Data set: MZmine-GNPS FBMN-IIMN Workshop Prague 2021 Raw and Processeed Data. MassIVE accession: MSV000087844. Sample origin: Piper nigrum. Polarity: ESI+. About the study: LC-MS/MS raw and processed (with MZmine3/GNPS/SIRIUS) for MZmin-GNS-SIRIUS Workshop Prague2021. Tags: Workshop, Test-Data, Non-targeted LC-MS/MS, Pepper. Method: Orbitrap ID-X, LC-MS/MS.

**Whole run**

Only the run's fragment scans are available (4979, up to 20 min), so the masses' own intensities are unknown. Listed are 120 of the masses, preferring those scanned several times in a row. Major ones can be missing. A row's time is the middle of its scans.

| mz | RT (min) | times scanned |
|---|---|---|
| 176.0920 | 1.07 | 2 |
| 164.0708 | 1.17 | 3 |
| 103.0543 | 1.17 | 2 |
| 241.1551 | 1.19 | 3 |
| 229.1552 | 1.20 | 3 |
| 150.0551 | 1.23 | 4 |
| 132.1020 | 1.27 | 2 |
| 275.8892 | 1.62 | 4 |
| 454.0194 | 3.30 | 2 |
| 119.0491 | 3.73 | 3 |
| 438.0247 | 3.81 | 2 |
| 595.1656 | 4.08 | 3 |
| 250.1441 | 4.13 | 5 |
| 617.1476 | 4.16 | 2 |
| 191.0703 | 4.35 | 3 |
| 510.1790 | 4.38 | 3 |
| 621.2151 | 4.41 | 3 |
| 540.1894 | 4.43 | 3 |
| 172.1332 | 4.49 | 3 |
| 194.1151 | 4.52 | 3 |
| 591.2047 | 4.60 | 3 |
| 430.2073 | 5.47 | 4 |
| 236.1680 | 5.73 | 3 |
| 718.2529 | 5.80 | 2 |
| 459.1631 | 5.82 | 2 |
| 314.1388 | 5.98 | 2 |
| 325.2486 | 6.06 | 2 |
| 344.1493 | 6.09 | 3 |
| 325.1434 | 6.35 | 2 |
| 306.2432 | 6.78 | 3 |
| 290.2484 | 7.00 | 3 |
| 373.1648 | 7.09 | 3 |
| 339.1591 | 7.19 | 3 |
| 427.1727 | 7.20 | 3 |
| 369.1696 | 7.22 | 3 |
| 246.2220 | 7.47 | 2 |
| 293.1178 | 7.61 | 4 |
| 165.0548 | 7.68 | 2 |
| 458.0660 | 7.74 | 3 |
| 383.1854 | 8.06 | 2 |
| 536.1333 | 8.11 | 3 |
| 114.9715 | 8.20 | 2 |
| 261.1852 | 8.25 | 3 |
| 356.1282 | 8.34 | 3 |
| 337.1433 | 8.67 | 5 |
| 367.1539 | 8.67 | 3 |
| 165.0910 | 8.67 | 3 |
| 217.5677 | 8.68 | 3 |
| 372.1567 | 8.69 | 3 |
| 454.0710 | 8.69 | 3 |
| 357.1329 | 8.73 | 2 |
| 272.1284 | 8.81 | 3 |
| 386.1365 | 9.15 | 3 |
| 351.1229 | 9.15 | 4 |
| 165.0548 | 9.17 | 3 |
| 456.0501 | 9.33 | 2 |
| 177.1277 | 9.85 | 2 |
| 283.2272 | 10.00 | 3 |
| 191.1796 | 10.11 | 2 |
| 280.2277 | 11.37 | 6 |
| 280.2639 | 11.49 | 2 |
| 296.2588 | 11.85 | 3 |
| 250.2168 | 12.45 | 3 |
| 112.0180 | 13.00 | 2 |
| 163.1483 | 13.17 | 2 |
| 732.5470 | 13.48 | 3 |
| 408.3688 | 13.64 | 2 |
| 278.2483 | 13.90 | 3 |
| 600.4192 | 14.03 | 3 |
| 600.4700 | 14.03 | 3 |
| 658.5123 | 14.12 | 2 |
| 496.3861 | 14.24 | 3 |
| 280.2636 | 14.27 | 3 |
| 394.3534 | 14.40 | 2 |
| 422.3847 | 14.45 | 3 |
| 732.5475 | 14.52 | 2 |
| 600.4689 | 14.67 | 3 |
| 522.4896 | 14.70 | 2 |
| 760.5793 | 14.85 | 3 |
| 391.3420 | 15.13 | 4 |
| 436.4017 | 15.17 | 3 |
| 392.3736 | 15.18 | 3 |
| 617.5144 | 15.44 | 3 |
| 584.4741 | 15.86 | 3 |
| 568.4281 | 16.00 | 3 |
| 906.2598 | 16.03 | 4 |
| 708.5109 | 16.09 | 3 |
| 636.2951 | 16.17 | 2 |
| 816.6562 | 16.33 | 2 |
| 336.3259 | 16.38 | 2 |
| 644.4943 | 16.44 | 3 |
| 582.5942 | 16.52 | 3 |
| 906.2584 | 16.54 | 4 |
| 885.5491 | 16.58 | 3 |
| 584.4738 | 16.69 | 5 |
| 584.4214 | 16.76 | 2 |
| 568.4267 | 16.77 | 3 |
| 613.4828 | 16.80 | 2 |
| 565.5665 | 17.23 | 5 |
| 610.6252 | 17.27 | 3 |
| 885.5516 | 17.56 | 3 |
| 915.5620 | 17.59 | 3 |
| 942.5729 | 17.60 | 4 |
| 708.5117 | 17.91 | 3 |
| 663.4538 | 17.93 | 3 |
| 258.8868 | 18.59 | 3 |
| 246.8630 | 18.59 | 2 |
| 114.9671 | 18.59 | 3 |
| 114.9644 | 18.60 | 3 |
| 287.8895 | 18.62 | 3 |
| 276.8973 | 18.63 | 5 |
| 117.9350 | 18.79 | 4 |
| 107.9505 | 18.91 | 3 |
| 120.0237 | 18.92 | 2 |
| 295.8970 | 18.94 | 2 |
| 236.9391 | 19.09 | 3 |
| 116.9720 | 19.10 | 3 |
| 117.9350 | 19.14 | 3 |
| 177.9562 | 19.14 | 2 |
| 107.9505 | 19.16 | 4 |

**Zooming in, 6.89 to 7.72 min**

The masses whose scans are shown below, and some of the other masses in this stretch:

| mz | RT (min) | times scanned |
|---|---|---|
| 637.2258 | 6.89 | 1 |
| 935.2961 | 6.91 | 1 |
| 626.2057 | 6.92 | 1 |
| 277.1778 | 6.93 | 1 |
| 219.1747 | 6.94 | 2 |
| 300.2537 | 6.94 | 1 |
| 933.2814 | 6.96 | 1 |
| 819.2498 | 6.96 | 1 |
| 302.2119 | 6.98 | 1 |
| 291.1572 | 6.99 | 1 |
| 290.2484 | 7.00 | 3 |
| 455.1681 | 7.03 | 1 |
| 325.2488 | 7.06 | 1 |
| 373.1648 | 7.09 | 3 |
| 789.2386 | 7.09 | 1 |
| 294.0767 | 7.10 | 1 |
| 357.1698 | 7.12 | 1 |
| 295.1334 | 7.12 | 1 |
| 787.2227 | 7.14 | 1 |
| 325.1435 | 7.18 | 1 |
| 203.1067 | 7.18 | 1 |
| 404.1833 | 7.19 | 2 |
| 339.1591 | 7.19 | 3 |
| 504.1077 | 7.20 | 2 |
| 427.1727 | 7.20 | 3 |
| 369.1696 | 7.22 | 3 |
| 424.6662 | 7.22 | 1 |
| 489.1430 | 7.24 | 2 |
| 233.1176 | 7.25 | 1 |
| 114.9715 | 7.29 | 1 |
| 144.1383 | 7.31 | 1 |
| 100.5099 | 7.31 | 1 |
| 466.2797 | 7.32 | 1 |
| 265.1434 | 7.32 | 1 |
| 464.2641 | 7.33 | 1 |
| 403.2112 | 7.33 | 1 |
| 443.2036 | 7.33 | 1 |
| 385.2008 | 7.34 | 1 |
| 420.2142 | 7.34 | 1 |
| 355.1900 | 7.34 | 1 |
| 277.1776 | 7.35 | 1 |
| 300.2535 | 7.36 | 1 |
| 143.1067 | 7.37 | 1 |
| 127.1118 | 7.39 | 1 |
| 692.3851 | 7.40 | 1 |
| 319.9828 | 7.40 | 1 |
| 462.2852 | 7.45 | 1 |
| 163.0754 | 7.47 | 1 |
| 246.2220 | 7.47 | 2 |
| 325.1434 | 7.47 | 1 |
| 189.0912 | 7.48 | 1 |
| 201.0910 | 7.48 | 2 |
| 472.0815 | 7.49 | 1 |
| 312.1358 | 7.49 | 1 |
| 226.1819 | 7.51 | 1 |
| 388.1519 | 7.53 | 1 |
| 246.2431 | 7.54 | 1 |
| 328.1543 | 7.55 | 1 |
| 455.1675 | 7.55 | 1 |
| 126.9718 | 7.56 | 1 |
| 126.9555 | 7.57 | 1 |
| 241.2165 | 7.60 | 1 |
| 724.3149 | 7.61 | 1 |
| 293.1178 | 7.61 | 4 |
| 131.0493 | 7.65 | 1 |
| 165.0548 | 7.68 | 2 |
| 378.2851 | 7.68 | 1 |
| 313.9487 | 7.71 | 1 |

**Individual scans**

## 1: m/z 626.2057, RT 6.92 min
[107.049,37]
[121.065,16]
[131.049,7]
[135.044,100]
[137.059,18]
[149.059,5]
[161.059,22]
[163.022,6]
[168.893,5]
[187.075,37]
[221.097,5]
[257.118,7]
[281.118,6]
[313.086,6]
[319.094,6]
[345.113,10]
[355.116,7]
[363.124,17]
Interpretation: Ion formula probably C26H37NNaO15+. Another ion of the same compound would help confirm this.
Assigned peaks:
  363.124 C13H24NaO10+
  355.116 C18H20NaO6+
  345.113 C13H22NaO9+
  313.086 C21H13O3+
  187.075 C12H11O2+
  163.022 C3H8NaO6+
  161.059 C10H9O2+
  149.059 C9H9O2+
  137.059 C8H9O2+
  135.044 C8H7O2+
  131.049 C9H7O+
  121.065 C8H9O+
  107.049 C7H7O+

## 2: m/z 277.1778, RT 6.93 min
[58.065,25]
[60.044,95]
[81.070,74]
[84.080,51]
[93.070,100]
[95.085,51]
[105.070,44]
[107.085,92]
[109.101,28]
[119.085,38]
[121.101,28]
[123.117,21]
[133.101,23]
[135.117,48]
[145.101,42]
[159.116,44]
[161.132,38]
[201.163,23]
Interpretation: Low-mass fragments fit 161.132 C12H17+, 159.116 C12H15+, 145.101 C11H13+, 135.117 C10H15+, 133.101 C10H13+, 123.117 C9H15+, 121.101 C9H13+, 119.085 C9H11+, 109.101 C8H13+, 107.085 C8H11+, 105.070 C8H9+, 95.085 C7H11+, 93.070 C7H9+, 84.080 C5H10N+, 81.070 C6H9+, 60.044 C2H6NO+, 58.065 C3H8N+. No formula scored well. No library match.

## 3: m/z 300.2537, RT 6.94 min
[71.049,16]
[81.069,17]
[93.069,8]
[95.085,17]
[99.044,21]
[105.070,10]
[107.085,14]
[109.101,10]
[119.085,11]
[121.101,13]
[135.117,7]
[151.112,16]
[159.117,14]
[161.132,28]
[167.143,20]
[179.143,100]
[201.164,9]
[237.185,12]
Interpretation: Ion formula probably C17H34NO3+.
Assigned peaks:
  201.164 C15H21+
  167.143 C11H19O+ (C6H15NO2 lost)
  161.132 C12H17+
  159.117 C12H15+
  151.112 C10H15O+
  135.117 C10H15+
  121.101 C9H13+
  119.085 C9H11+
  109.101 C8H13+ (C9H21NO3 lost)
  107.085 C8H11+
  105.070 C8H9+
  99.044 C5H7O2+
  95.085 C7H11+
  93.069 C7H9+
  81.069 C6H9+
  71.049 C4H7O+

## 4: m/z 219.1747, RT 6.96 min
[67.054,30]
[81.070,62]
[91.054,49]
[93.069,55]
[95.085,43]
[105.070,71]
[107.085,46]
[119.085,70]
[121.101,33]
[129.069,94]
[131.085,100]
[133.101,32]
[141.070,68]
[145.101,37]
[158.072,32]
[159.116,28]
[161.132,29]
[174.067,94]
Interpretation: The ion is C15H23O+.
Assigned peaks:
  161.132 C12H17+ (C3H6O lost)
  159.116 C12H15+ (C3H8O lost)
  145.101 C11H13+ (C4H10O lost)
  133.101 C10H13+ (C5H10O lost)
  131.085 C10H11+ (C5H12O lost)
  121.101 C9H13+ (C6H10O lost)
  119.085 C9H11+ (C6H12O lost)
  107.085 C8H11+ (C7H12O lost)
  105.070 C8H9+ (C7H14O lost)
  95.085 C7H11+ (C8H12O lost)
  93.069 C7H9+ (C8H14O lost)
  91.054 C7H7+ (C8H16O lost)
  81.070 C6H9+ (C9H14O lost)
  67.054 C5H7+ (C10H16O lost)

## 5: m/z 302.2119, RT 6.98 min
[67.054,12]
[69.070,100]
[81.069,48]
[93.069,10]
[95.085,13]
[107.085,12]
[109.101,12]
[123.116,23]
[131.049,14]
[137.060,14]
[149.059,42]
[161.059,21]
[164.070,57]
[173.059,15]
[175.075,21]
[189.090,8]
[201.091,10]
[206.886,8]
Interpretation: Ion C19H28NO2+, likely [M+H]+ of C19H27NO2; structure open.
Assigned peaks:
  201.091 C13H13O2+ (C6H15N lost)
  189.090 C12H13O2+ (C7H15N lost)
  175.075 C11H11O2+ (C8H17N lost)
  173.059 C11H9O2+ (C8H19N lost)
  164.070 C9H10NO2+ (C10H18 lost)
  161.059 C10H9O2+ (C9H19N lost)
  149.059 C9H9O2+ (C10H19N lost)
  137.060 C8H9O2+ (C11H19N lost)
  131.049 C9H7O+ (C10H21NO lost)
  123.116 C9H15+ (C10H13NO2 lost)
  109.101 C8H13+ (C11H15NO2 lost)
  107.085 C8H11+ (C11H17NO2 lost)
  95.085 C7H11+
  93.069 C7H9+
  81.069 C6H9+
  69.070 C5H9+
  67.054 C5H7+
Structure candidates for C19H27NO2 [M+H]+, most likely first:
  CC(C)=CCCC(C)=CCC1NCCc2cc(O)c(O)cc21 (in silico) 0.19
  none of these 0.81

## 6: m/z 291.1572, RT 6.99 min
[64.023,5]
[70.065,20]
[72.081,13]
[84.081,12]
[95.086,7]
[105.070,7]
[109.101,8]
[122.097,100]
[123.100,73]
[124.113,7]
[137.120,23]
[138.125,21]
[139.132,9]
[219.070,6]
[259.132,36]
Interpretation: Low-mass fragments fit 109.101 C8H13+, 105.070 C8H9+, 95.086 C7H11+, 84.081 C5H10N+, 72.081 C4H10N+, 70.065 C4H8N+. No formula scored well. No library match.

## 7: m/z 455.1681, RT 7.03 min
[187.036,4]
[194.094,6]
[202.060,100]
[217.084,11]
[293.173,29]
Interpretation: No formula scored well. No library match.

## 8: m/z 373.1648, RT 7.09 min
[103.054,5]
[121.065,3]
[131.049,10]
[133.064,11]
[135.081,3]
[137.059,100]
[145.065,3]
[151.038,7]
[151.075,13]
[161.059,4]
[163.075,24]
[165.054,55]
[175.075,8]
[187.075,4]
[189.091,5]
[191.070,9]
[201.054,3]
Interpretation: The ion is C21H25O6+.
Assigned peaks:
  191.070 C11H11O3+ (C10H14O3 lost)
  189.091 C12H13O2+ (C9H12O4 lost)
  175.075 C11H11O2+ (C10H14O4 lost)
  165.054 C9H9O3+
  163.075 C10H11O2+
  151.075 C9H11O2+
  151.038 C8H7O3+
  137.059 C8H9O2+
  133.064 C9H9O+
  131.049 C9H7O+
  103.054 C8H7+

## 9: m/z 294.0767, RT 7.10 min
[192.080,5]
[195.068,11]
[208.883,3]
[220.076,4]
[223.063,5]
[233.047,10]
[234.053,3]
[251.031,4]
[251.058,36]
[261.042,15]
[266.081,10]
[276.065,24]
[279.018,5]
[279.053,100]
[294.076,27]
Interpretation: Ion C17H12NO4+, likely [M+H]+ of C17H11NO4; structure open.
Assigned peaks:
  294.076 C17H12NO4+ (precursor)
  279.053 C16H9NO4+•
  276.065 C17H10NO3+ (H2O lost)
  266.081 C16H12NO3+ (CO lost)
  251.058 C15H9NO3+•
  195.068 C13H9NO+•
  192.080 C14H10N+ (C3H2O4 lost)

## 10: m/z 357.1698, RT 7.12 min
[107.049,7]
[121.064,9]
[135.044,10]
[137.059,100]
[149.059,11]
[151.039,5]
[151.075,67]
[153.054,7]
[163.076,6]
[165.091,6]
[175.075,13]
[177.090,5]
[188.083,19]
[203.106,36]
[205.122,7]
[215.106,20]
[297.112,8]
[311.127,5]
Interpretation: The ion is C21H25O5+.
Assigned peaks:
  311.127 C19H19O4+ (C2H6O lost)
  297.112 C18H17O4+ (C3H8O lost)
  215.106 C14H15O2+ (C7H10O3 lost)
  205.122 C13H17O2+ (C8H8O3 lost)
  203.106 C13H15O2+ (C8H10O3 lost)
  188.083 C12H12O2+•
  177.090 C11H13O2+ (C10H12O3 lost)
  175.075 C11H11O2+ (C10H14O3 lost)
  165.091 C10H13O2+ (C11H12O3 lost)
  163.076 C10H11O2+ (C11H14O3 lost)
  153.054 C8H9O3+
  151.075 C9H11O2+
  151.039 C8H7O3+
  149.059 C9H9O2+
  137.059 C8H9O2+
  135.044 C8H7O2+
  121.064 C8H9O+
  107.049 C7H7O+

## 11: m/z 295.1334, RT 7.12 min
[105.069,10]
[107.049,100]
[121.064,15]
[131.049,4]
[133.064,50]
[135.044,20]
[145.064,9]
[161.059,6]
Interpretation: The ion is C19H19O3+.
Assigned peaks:
  161.059 C10H9O2+ (C9H10O lost)
  145.064 C10H9O+ (C9H10O2 lost)
  135.044 C8H7O2+ (C11H12O lost)
  133.064 C9H9O+ (C10H10O2 lost)
  131.049 C9H7O+ (C10H12O2 lost)
  121.064 C8H9O+ (C11H10O2 lost)
  107.049 C7H7O+ (C12H12O2 lost)
  105.069 C8H9+ (C11H10O3 lost)

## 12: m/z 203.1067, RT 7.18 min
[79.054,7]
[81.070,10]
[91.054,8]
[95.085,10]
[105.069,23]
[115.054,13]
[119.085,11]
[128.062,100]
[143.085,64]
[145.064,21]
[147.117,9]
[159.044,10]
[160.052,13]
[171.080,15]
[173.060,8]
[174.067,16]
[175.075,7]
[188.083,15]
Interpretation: The ion is C13H15O2+.
Assigned peaks:
  188.083 C12H12O2+•
  175.075 C11H11O2+ (C2H4 lost)
  174.067 C11H10O2+•
  173.060 C11H9O2+ (C2H6 lost)
  171.080 C12H11O+ (CH4O lost)
  160.052 C10H8O2+•
  159.044 C10H7O2+ (C3H8 lost)
  147.117 C11H15+ (C2O2 lost)
  145.064 C10H9O+ (C3H6O lost)
  143.085 C11H11+ (C2H4O2 lost)
  128.062 C10H8+•
  119.085 C9H11+ (C4H4O2 lost)
  115.054 C9H7+ (C4H8O2 lost)
  105.069 C8H9+ (C5H6O2 lost)
  95.085 C7H11+ (C6H4O2 lost)
  91.054 C7H7+ (C6H8O2 lost)
  81.070 C6H9+ (C7H6O2 lost)
  79.054 C6H7+ (C7H8O2 lost)

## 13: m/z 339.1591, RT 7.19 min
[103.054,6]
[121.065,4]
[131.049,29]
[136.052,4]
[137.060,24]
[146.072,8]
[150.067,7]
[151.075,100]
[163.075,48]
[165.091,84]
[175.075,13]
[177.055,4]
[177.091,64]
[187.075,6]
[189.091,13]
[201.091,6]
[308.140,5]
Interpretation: The ion is C21H23O4+.
Assigned peaks:
  201.091 C13H13O2+ (C8H10O2 lost)
  189.091 C12H13O2+ (C9H10O2 lost)
  187.075 C12H11O2+ (C9H12O2 lost)
  177.091 C11H13O2+ (C10H10O2 lost)
  177.055 C10H9O3+ (C11H14O lost)
  175.075 C11H11O2+ (C10H12O2 lost)
  165.091 C10H13O2+ (C11H10O2 lost)
  163.075 C10H11O2+ (C11H12O2 lost)
  151.075 C9H11O2+ (C12H12O2 lost)
  137.060 C8H9O2+
  131.049 C9H7O+
  121.065 C8H9O+
  103.054 C8H7+

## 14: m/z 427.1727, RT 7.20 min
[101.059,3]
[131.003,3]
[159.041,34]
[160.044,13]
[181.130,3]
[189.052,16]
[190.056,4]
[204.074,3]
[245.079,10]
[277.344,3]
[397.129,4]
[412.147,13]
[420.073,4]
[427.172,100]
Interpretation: Ion C22H28NaO7+, likely [M+Na]+ of C22H28O7; structure open.
Assigned peaks:
  427.172 C22H28NaO7+ (precursor)
  412.147 C21H25NaO7+•
  189.052 C9H10NaO3+
  159.041 C8H8NaO2+
  101.059 C5H9O2+
Structure candidates for C22H28O7 [M+Na]+, most likely first:
  dihydroclusin, COc1cc(CC(CO)C(CO)Cc2ccc3c(c2)OCO3)cc(OC)c1OC 0.44
  none of these 0.56

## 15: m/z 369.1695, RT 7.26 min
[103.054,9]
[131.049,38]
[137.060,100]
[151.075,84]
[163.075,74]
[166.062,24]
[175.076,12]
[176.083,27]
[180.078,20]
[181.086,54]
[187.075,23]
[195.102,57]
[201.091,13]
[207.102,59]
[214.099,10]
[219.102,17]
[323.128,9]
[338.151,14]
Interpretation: The ion is C22H25O5+.
Assigned peaks:
  338.151 C21H22O4+•
  323.128 C20H19O4+ (C2H6O lost)
  219.102 C13H15O3+ (C9H10O2 lost)
  207.102 C12H15O3+ (C10H10O2 lost)
  201.091 C13H13O2+ (C9H12O3 lost)
  195.102 C11H15O3+ (C11H10O2 lost)
  187.075 C12H11O2+ (C10H14O3 lost)
  181.086 C10H13O3+ (C12H12O2 lost)
  180.078 C10H12O3+•
  176.083 C11H12O2+•
  175.076 C11H11O2+ (C11H14O3 lost)
  166.062 C9H10O3+•
  163.075 C10H11O2+
  151.075 C9H11O2+
  137.060 C8H9O2+
  131.049 C9H7O+
  103.054 C8H7+

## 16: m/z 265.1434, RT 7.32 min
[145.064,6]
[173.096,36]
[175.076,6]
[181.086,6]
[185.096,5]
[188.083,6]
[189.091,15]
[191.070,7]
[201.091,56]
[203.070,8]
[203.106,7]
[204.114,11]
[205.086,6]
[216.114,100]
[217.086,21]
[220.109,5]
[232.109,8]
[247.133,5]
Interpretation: The ion is C15H21O4+.
Assigned peaks:
  217.086 C13H13O3+
  216.114 C14H16O2+•
  205.086 C12H13O3+ (C3H8O lost)
  204.114 C13H16O2+•
  203.106 C13H15O2+ (C2H6O2 lost)
  203.070 C12H11O3+
  201.091 C13H13O2+
  191.070 C11H11O3+ (C4H10O lost)
  189.091 C12H13O2+ (C3H8O2 lost)
  185.096 C13H13O+
  181.086 C10H13O3+ (C5H8O lost)
  175.076 C11H11O2+ (C4H10O2 lost)
  173.096 C12H13O+ (C3H8O3 lost)
  145.064 C10H9O+ (C5H12O3 lost)

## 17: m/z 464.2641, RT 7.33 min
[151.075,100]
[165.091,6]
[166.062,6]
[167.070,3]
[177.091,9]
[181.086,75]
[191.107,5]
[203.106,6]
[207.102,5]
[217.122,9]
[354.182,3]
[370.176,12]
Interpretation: Ranked ion formulas (unconfirmed): C25H38NO7+, score 0.74. If C25H38NO7+: peaks explained: 217.122 C14H17O2+, 207.102 C12H15O3+, 203.106 C13H15O2+, 191.107 C12H15O2+, 181.086 C10H13O3+, 177.091 C11H13O2+, 165.091 C10H13O2+, 151.075 C9H11O2+. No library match.

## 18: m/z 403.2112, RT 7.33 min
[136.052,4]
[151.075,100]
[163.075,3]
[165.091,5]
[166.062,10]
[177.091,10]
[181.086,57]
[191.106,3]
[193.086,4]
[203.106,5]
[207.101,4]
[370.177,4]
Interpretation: Ion C23H31O6+, likely [M+H]+ of C23H30O6; structure open.
Assigned peaks:
  203.106 C13H15O2+
  193.086 C11H13O3+
  181.086 C10H13O3+
  177.091 C11H13O2+
  165.091 C10H13O2+
  151.075 C9H11O2+
Structure candidates, most likely first:
  COc1ccc(CC2COCC2Cc2cc(OC)c(OC)c(OC)c2)cc1OC as [M+H]+ (in silico) 0.21
  COc1ccc(CC(CO)C(CO)Cc2cc(OC)c(OC)c(OC)c2)cc1OC as [M+H-H2O]+ 0.04
  none of these 0.75

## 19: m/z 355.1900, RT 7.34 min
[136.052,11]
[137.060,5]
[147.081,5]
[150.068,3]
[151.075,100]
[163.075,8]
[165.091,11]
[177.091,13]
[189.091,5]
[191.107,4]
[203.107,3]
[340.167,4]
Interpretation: The ion is C22H27O4+.
Assigned peaks:
  189.091 C12H13O2+ (C10H14O2 lost)
  177.091 C11H13O2+ (C11H14O2 lost)
  165.091 C10H13O2+ (C12H14O2 lost)
  163.075 C10H11O2+ (C12H16O2 lost)
  151.075 C9H11O2+
  147.081 C10H11O+
  137.060 C8H9O2+
  136.052 C8H8O2+•

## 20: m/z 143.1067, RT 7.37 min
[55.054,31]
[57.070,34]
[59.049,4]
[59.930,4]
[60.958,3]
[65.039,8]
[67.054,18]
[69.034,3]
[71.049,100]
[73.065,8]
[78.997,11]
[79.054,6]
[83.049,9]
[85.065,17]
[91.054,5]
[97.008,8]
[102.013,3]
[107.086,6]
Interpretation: The ion is C8H15O2+.
Assigned peaks:
  107.086 C8H11+ (2 H2O lost)
  91.054 C7H7+
  85.065 C5H9O+ (C3H6O lost)
  83.049 C5H7O+ (C3H8O lost)
  79.054 C6H7+
  73.065 C4H9O+ (C4H6O lost)
  71.049 C4H7O+ (C4H8O lost)
  67.054 C5H7+ (C3H8O2 lost)
  65.039 C5H5+
  57.070 C4H9+ (C4H6O2 lost)
  55.054 C4H7+ (C4H8O2 lost)

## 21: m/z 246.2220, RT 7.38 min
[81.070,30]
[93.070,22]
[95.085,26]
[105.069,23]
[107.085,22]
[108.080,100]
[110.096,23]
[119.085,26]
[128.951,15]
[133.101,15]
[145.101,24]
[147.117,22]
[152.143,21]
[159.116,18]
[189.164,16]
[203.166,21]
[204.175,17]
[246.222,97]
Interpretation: The ion is C17H28N+.
Assigned peaks:
  246.222 C17H28N+ (precursor)
  204.175 C14H22N+ (C3H6 lost)
  203.166 C14H21N+•
  189.164 C14H21+ (C3H7N lost)
  159.116 C12H15+ (C5H13N lost)
  152.143 C10H18N+ (C7H10 lost)
  147.117 C11H15+ (C6H13N lost)
  145.101 C11H13+ (C6H15N lost)
  133.101 C10H13+ (C7H15N lost)
  119.085 C9H11+ (C8H17N lost)
  110.096 C7H12N+ (C10H16 lost)
  108.080 C7H10N+ (C10H18 lost)
  107.085 C8H11+ (C9H17N lost)
  105.069 C8H9+ (C9H19N lost)
  95.085 C7H11+ (C10H17N lost)
  93.070 C7H9+ (C10H19N lost)
  81.070 C6H9+ (C11H19N lost)

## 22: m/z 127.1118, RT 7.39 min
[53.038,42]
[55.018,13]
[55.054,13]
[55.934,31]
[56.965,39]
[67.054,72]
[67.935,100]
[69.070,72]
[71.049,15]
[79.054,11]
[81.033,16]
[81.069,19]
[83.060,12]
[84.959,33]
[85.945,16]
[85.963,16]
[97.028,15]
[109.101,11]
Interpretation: The ion is C8H15O+. Another ion of the same compound would help confirm this.

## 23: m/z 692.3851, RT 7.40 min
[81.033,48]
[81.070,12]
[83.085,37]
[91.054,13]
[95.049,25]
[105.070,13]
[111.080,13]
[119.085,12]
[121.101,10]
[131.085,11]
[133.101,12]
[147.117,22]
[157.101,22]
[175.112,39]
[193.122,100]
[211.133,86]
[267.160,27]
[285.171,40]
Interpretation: The ion is C33H58NO14+.
Assigned peaks:
  285.171 C18H23NO2+•
  211.133 C12H19O3+
  193.122 C12H17O2+
  175.112 C12H15O+
  157.101 C12H13+
  147.117 C11H15+
  133.101 C10H13+
  131.085 C10H11+
  121.101 C9H13+
  119.085 C9H11+
  111.080 C7H11O+
  105.070 C8H9+
  95.049 C6H7O+
  91.054 C7H7+
  83.085 C6H11+
  81.070 C6H9+
  81.033 C5H5O+

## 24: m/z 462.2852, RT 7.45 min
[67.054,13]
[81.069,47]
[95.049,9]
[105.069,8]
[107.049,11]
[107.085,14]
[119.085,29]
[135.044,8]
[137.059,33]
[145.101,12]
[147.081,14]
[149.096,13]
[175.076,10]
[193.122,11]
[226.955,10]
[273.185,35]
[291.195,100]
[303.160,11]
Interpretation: Ion C26H40NO6+, likely [M+NH4]+ of C26H36O6; structure open.
Assigned peaks:
  291.195 C18H27O3+ (C8H13NO3 lost)
  273.185 C18H25O2+ (C8H15NO4 lost)
  193.122 C12H17O2+
  149.096 C10H13O+
  147.081 C10H11O+
  145.101 C11H13+
  137.059 C8H9O2+
  135.044 C8H7O2+
  119.085 C9H11+
  107.085 C8H11+
  107.049 C7H7O+
  105.069 C8H9+
  95.049 C6H7O+
  81.069 C6H9+
  67.054 C5H7+

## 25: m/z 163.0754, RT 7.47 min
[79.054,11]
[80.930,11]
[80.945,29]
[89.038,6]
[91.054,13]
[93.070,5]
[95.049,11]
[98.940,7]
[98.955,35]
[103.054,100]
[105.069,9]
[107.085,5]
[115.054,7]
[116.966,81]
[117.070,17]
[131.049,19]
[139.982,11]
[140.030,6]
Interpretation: The ion is C10H11O2+.
Assigned peaks:
  131.049 C9H7O+ (CH4O lost)
  117.070 C9H9+ (CH2O2 lost)
  115.054 C9H7+ (CH4O2 lost)
  107.085 C8H11+ (C2O2 lost)
  105.069 C8H9+ (C2H2O2 lost)
  103.054 C8H7+ (C2H4O2 lost)
  95.049 C6H7O+ (C4H4O lost)
  93.070 C7H9+ (C3H2O2 lost)
  91.054 C7H7+ (C3H4O2 lost)
  89.038 C7H5+ (C3H6O2 lost)
  79.054 C6H7+ (C4H4O2 lost)

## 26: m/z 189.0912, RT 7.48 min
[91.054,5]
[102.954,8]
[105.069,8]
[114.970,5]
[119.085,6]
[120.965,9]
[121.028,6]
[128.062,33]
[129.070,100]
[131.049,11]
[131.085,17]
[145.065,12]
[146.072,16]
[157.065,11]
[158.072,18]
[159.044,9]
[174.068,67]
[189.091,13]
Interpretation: The ion is C12H13O2+.
Assigned peaks:
  189.091 C12H13O2+ (precursor)
  174.068 C11H10O2+•
  159.044 C10H7O2+ (C2H6 lost)
  158.072 C11H10O+•
  157.065 C11H9O+ (CH4O lost)
  146.072 C10H10O+•
  145.065 C10H9O+ (C2H4O lost)
  131.085 C10H11+ (C2H2O2 lost)
  131.049 C9H7O+ (C3H6O lost)
  129.070 C10H9+ (C2H4O2 lost)
  128.062 C10H8+•
  121.028 C7H5O2+ (C5H8 lost)
  119.085 C9H11+ (C3H2O2 lost)
  105.069 C8H9+ (C4H4O2 lost)
  91.054 C7H7+ (C5H6O2 lost)

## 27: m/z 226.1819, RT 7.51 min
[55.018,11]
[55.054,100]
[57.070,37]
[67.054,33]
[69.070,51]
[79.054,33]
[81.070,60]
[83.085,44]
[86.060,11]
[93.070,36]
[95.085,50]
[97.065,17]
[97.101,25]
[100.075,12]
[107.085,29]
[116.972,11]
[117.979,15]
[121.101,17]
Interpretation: Low-mass fragments fit 121.101 C9H13+, 97.065 C6H9O+, 83.085 C6H11+, 79.054 C6H7+, 57.070 C4H9+, 55.054 C4H7+, 55.018 C3H3O+. No formula scored well. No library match.

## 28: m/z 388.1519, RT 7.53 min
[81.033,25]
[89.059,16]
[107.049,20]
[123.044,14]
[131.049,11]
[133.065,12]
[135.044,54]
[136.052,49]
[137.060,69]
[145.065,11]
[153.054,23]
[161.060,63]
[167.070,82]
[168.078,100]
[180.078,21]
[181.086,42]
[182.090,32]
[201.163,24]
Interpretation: Low-mass fragments fit 167.070 C9H11O3+, 153.054 C8H9O3+, 137.060 C8H9O2+, 123.044 C7H7O2+, 107.049 C7H7O+, 89.059 C4H9O2+, 81.033 C5H5O+. Ranked ion formulas (unconfirmed): C17H27NO7P+, score 0.10. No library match.

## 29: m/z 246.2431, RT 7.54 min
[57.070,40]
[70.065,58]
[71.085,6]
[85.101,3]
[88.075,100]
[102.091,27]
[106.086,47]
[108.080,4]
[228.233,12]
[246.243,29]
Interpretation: The ion is C14H32NO2+.
Assigned peaks:
  246.243 C14H32NO2+ (precursor)
  71.085 C5H11+ (C9H21NO2 lost)
  57.070 C4H9+ (C10H23NO2 lost)

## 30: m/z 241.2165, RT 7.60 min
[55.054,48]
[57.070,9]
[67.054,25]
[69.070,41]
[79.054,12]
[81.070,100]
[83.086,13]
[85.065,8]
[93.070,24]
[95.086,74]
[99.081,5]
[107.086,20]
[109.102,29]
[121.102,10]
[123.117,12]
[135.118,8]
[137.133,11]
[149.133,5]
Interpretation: The ion is C15H29O2+.
Assigned peaks:
  137.133 C10H17+ (C5H12O2 lost)
  123.117 C9H15+ (C6H14O2 lost)
  121.102 C9H13+
  109.102 C8H13+ (C7H16O2 lost)
  107.086 C8H11+
  99.081 C6H11O+ (C9H18O lost)
  95.086 C7H11+ (C8H18O2 lost)
  93.070 C7H9+
  85.065 C5H9O+ (C10H20O lost)
  83.086 C6H11+ (C9H18O2 lost)
  81.070 C6H9+ (C9H20O2 lost)
  79.054 C6H7+
  69.070 C5H9+ (C10H20O2 lost)
  67.054 C5H7+ (C10H22O2 lost)
  57.070 C4H9+ (C11H20O2 lost)
  55.054 C4H7+ (C11H22O2 lost)

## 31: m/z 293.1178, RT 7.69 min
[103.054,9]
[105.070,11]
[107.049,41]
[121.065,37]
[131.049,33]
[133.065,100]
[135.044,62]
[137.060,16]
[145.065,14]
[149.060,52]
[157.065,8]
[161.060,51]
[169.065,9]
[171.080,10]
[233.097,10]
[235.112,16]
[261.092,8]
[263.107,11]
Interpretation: The ion is C19H17O3+.
Assigned peaks:
  171.080 C12H11O+ (C7H6O2 lost)
  169.065 C12H9O+ (C7H8O2 lost)
  161.060 C10H9O2+ (C9H8O lost)
  157.065 C11H9O+ (C8H8O2 lost)
  149.060 C9H9O2+ (C10H8O lost)
  145.065 C10H9O+ (C9H8O2 lost)
  137.060 C8H9O2+ (C11H8O lost)
  135.044 C8H7O2+ (C11H10O lost)
  133.065 C9H9O+ (C10H8O2 lost)
  131.049 C9H7O+ (C10H10O2 lost)
  121.065 C8H9O+ (C11H8O2 lost)
  107.049 C7H7O+ (C12H10O2 lost)
  105.070 C8H9+ (C11H8O3 lost)
  103.054 C8H7+ (C11H10O3 lost)

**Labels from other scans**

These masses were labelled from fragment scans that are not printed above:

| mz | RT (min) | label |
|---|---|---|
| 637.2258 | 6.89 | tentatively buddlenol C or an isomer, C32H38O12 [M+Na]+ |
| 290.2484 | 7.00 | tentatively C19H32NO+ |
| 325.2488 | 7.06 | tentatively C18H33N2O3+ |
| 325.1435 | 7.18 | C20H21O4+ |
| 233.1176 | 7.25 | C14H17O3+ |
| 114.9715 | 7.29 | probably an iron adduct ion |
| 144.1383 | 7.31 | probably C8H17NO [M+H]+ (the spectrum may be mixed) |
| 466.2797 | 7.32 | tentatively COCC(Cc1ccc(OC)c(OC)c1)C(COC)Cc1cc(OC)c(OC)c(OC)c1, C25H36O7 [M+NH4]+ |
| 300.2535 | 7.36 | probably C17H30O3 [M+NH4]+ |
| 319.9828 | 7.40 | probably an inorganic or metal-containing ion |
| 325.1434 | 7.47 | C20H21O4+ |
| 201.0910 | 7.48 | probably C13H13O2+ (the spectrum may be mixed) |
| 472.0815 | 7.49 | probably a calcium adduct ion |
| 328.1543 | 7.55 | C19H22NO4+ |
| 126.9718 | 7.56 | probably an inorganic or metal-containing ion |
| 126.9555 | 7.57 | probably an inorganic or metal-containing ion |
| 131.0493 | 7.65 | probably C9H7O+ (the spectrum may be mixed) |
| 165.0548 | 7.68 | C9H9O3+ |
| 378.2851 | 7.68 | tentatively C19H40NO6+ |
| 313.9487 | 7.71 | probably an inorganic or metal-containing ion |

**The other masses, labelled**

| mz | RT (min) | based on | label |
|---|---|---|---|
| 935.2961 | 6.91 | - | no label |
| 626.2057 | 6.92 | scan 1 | tentatively C26H37NNaO15+ |
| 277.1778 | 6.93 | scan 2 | no label |
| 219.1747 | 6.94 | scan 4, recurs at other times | C15H23O+ (perhaps background, or a peak's tail) |
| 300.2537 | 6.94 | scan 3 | tentatively C17H34NO3+ |
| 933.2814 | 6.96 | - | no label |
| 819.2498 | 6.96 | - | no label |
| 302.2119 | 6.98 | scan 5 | probably C19H27NO2 [M+H]+ |
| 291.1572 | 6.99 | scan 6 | no label |
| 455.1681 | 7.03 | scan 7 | no label |
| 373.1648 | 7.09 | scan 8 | C21H25O6+ |
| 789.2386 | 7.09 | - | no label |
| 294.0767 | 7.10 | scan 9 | probably C17H11NO4 [M+H]+ |
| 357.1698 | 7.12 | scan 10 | C21H25O5+ |
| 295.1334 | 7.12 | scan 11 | C19H19O3+ |
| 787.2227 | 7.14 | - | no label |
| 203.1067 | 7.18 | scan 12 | C13H15O2+ |
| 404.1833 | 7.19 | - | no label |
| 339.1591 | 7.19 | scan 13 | C21H23O4+ |
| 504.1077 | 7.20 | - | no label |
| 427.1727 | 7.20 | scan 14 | probably C22H28O7 [M+Na]+ |
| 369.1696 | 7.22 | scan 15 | C22H25O5+ |
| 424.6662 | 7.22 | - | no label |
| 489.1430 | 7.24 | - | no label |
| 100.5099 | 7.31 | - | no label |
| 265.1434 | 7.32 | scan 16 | C15H21O4+ |
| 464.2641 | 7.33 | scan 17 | no label |
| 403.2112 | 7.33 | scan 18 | probably C23H30O6 [M+H]+ |
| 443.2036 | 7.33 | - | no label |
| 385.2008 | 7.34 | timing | probably [M+H-H2O]+ of the molecule that gives 403.2112 (C23H30O6) |
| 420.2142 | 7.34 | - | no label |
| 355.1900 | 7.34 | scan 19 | C22H27O4+ |
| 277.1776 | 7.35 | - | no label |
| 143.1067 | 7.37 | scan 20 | C8H15O2+ |
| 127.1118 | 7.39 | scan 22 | probably C8H15O+ |
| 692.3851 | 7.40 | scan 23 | C33H58NO14+ |
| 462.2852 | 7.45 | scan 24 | probably C26H36O6 [M+NH4]+ |
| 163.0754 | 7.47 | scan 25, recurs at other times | C10H11O2+ (perhaps background, or a peak's tail) |
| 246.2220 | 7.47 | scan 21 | C17H28N+ |
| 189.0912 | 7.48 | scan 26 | C12H13O2+ |
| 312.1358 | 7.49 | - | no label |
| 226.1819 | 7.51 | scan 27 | no label |
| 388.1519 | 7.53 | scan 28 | no label |
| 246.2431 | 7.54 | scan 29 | C14H32NO2+ |
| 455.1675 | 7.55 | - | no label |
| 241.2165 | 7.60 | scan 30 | C15H29O2+ |
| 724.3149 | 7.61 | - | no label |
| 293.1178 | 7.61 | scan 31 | C19H17O3+ |

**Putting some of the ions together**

- At 7.33 min, 2 masses probably come from one molecule, C23H30O6: 403.2112 [M+H]+ and 385.2008 [M+H-H2O]+.